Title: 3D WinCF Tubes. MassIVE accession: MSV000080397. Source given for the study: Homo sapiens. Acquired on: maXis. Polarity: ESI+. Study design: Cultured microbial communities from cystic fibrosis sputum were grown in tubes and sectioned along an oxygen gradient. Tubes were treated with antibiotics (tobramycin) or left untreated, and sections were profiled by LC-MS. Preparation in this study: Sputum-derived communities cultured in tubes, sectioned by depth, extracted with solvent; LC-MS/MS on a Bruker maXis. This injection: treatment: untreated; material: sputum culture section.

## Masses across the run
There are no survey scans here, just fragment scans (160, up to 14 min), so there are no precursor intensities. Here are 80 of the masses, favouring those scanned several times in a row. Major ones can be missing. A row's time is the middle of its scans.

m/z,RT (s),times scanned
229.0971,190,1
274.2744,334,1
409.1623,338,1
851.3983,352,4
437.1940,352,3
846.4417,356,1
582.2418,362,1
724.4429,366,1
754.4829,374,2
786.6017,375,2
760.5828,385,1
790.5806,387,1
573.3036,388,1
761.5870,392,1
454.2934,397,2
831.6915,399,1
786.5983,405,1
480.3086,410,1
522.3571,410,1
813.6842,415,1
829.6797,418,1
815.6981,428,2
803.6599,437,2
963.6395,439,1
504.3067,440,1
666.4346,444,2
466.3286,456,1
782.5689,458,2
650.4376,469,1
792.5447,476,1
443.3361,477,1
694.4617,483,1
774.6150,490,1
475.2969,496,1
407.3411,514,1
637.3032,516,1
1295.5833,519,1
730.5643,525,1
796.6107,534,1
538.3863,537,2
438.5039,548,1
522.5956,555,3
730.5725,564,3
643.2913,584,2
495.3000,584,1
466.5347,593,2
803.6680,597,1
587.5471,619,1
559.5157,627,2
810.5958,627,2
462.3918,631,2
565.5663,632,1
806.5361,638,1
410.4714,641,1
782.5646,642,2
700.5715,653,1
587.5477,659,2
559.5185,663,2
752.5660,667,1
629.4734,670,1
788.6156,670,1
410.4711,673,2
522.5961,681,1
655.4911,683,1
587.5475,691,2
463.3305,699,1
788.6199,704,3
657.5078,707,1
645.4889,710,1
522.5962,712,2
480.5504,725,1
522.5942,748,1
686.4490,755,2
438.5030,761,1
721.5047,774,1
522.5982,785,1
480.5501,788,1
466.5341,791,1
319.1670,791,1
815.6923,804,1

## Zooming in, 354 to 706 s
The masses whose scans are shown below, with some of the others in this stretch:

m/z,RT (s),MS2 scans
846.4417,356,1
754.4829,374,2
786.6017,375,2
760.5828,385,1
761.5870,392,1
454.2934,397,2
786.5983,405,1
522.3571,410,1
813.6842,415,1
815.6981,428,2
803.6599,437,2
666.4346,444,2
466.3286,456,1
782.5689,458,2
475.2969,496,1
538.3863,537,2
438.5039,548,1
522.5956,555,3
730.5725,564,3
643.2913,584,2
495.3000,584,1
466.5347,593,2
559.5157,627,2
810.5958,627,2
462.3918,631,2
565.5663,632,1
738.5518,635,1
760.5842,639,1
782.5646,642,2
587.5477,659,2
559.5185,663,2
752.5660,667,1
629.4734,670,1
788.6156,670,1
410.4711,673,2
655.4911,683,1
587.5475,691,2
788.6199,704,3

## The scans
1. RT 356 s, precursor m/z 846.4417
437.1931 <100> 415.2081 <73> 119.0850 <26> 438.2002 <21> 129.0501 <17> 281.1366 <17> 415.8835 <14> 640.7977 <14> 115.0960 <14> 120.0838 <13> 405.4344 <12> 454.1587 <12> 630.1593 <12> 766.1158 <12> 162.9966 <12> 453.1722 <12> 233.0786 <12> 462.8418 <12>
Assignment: Tentative composition C48H64NO12+. Another ion of the same compound would help confirm this.
Fragment ions:
  119.0850 C9H11+
  233.0786 C13H13O4+
  281.1366 C15H21O5+
  415.2081 C24H31O6+
  437.1931 C26H29O6+
  453.1722 C22H29O10+
  454.1587 C35H20N+

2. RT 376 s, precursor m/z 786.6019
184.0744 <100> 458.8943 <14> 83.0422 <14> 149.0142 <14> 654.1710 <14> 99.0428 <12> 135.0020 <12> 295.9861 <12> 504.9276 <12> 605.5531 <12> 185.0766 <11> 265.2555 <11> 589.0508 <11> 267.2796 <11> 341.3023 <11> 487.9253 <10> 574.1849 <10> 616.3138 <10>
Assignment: Lipid: PC 36:2 (C44H84NO8P, [M+H]+).
Fragment ions:
  99.0428 C5H7O2+
  341.3023 C21H41O3+
  605.5531 C39H73O4+

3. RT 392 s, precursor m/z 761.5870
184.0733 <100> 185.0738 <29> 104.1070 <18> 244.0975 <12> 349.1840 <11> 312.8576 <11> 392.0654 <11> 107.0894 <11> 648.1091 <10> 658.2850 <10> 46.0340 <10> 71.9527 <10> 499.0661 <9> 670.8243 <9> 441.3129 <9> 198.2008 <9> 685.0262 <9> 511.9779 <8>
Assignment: Tentative composition C42H83NO8P+. The selected precursor is its M+1 isotope peak.

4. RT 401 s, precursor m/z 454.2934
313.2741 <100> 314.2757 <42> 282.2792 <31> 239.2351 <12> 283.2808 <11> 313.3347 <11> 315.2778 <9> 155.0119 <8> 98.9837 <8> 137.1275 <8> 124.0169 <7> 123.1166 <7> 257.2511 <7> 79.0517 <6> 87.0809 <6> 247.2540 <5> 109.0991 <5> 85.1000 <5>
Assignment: LPE 16:0, C21H44NO7P, [M+H]+; lysophosphatidylethanolamine by its class-specific fragments.
Fragment ions:
  85.1000 C6H13+
  87.0809 C5H11O+
  98.9837 H4O4P+
  123.1166 C9H15+
  239.2351 C16H31O+
  282.2792 C18H36NO+
  313.2741 C19H37O3+

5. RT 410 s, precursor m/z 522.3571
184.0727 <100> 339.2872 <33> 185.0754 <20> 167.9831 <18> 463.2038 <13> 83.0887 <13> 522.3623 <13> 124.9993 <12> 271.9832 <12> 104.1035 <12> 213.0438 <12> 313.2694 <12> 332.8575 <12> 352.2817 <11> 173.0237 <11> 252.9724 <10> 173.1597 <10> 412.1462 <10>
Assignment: Tentative composition C26H53NO7P+. Class: Glycerophospholipids.
Fragment ions:
  124.9993 C2H6O4P+
  339.2872 C21H39O3+
  352.2817 C21H38NO3+

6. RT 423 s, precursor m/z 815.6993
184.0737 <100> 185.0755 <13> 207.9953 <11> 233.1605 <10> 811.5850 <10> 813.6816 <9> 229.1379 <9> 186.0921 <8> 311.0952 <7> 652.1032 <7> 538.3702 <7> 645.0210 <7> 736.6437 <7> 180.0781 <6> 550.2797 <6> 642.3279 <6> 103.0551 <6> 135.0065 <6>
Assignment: sphingomyelin; SM 42:1;O2; C47H95N2O6P; [M+H]+. Sum composition; the individual chains are not resolved.
Fragment ions:
  103.0551 C8H7+
  180.0781 C6H15NO3P+
  186.0921 C12H12NO+

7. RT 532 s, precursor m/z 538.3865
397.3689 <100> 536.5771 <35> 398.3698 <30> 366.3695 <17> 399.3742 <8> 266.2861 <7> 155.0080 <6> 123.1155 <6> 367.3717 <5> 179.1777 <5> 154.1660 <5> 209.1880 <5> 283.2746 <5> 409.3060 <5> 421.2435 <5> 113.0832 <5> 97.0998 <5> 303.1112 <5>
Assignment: [M+H]+ of LPE 22:0, C27H56NO7P (rule-based lipid annotation).
Fragment ions:
  97.0998 C7H13+
  123.1155 C9H15+
  179.1777 C13H23+
  209.1880 C14H25O+
  366.3695 C24H48NO+
  397.3689 C25H49O3+
  409.3060 C21H46O5P+

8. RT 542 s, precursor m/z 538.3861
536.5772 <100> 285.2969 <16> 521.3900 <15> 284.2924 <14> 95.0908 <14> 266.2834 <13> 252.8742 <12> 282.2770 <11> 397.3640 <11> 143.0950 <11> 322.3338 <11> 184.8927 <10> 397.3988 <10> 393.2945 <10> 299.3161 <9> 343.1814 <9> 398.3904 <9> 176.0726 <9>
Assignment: Tentative composition C27H57NO7P+. This scan alone may not settle the call. Some main peaks are unassigned, so the spectrum may be mixed.

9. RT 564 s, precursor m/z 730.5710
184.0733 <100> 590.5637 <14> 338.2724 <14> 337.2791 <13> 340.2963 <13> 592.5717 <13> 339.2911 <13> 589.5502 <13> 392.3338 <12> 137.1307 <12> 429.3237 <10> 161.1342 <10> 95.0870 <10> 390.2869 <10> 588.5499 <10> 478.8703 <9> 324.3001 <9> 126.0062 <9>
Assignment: Tentative composition C41H81NO7P+.
Fragment ions:
  137.1307 C10H17+
  589.5502 C39H73O3+
  590.5637 C35H77NO3P+

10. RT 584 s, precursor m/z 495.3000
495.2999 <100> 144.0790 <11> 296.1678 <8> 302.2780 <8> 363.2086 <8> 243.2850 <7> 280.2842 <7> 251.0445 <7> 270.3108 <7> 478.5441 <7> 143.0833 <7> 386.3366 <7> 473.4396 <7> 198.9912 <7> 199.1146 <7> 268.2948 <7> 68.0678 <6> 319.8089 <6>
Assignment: Ion formula C29H45NaO3P+; adduct and structure open. Another ion of the same compound would help confirm this.

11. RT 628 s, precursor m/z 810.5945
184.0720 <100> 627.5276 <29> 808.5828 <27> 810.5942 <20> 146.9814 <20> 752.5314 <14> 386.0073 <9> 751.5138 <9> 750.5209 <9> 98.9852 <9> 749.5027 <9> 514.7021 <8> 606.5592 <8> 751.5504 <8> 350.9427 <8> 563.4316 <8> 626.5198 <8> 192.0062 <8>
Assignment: Tentative composition C46H85NO8P+.
Fragment ions:
  98.9852 H4O4P+
  626.5198 C37H73NO4P+
  810.5942 C46H85NO8P+ (precursor)

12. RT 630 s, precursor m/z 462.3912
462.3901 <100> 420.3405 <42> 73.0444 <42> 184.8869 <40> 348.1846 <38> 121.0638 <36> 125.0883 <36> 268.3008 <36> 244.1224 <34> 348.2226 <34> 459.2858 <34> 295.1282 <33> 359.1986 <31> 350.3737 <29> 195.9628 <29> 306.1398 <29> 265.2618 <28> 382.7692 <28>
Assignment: Ion formula C27H53NNaO3+; adduct and structure open. Another ion of the same compound would help confirm this. Some main peaks are unassigned, so the spectrum may be mixed.

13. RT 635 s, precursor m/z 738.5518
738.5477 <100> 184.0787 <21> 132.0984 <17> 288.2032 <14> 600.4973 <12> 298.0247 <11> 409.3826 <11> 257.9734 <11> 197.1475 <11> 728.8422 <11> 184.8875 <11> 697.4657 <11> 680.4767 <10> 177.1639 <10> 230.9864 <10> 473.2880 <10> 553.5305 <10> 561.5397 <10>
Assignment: Tentative composition C40H77NNaO9+. Another ion of the same compound would help confirm this.

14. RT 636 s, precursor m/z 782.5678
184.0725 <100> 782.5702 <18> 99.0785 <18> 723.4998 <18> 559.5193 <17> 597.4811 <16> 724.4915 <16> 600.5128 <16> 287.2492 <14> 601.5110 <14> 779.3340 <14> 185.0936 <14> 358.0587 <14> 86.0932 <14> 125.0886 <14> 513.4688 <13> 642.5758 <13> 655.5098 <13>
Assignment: Ion formula C42H82NNaO8P+; adduct and structure open. Class: Glycerophospholipids. Another ion of the same compound would help confirm this.
Fragment ions:
  513.4688 C35H61O2+
  642.5758 C40H77NNaO3+
  724.4915 C38H72NNaO8P+ (C4H10 lost)
  782.5702 C42H82NNaO8P+ (precursor)

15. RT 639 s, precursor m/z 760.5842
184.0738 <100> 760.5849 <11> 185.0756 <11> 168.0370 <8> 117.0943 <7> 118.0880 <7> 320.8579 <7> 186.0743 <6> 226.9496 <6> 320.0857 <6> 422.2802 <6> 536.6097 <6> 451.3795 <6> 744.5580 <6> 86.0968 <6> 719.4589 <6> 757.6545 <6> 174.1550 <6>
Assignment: [M+H]+ of PC 34:1, C42H82NO8P (rule-based lipid annotation).
Fragment ions:
  86.0968 C5H12N+
  186.0743 C8H12NO4+
  320.0857 C12H19NO7P+
  451.3795 C28H51O4+
  536.6097 C37H78N+
  760.5849 C42H83NO8P+ (precursor)

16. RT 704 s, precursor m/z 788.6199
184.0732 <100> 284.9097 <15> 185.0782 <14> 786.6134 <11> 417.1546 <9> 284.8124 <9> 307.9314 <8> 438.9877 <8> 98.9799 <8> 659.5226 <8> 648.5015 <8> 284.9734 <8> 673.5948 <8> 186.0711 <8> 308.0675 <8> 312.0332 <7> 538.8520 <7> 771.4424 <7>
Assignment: Level 3: PC 36:1 | C44H86NO8P | [M+H]+.

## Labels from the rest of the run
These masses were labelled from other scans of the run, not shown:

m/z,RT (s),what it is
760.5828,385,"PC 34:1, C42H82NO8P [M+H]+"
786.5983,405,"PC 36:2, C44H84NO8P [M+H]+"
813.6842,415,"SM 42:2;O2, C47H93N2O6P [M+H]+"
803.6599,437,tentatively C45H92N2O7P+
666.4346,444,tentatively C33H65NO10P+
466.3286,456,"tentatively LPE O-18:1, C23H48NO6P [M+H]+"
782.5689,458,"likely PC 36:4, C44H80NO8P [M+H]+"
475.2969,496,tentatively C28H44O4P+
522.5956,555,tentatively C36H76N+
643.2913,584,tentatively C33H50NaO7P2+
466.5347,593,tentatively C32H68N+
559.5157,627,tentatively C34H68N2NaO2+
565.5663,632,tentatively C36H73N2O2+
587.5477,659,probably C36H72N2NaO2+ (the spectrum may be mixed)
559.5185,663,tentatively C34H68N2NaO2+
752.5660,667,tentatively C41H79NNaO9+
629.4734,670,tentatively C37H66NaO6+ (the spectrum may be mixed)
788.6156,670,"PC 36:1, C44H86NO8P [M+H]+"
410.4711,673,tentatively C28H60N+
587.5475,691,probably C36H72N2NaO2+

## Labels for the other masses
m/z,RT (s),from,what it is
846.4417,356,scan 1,tentatively C48H64NO12+
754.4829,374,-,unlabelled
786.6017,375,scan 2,"PC 36:2, C44H84NO8P [M+H]+"
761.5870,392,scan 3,perhaps an isotope peak of C42H83NO8P+
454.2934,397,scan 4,"LPE 16:0, C21H44NO7P [M+H]+"
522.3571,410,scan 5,tentatively C26H53NO7P+
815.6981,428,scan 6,"SM 42:1;O2, C47H95N2O6P [M+H]+"
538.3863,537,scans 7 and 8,"LPE 22:0, C27H56NO7P [M+H]+"
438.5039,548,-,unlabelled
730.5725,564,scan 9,tentatively C41H81NO7P+
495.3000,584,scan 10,probably C29H45NaO3P+
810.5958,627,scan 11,tentatively C46H85NO8P+
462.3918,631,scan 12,probably C27H53NNaO3+ (the spectrum may be mixed)
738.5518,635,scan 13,tentatively C40H77NNaO9+
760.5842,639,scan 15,"PC 34:1, C42H82NO8P [M+H]+"
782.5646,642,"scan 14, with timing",probably [M+Na]+ of the molecule that gives 760.5842 (PC 34:1)
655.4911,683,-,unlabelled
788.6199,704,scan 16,"PC 36:1, C44H86NO8P [M+H]+"

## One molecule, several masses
- At 639 s, 2 masses probably come from one molecule, PC 34:1 (C42H82NO8P): 760.5842 [M+H]+ and 782.5646 [M+Na]+.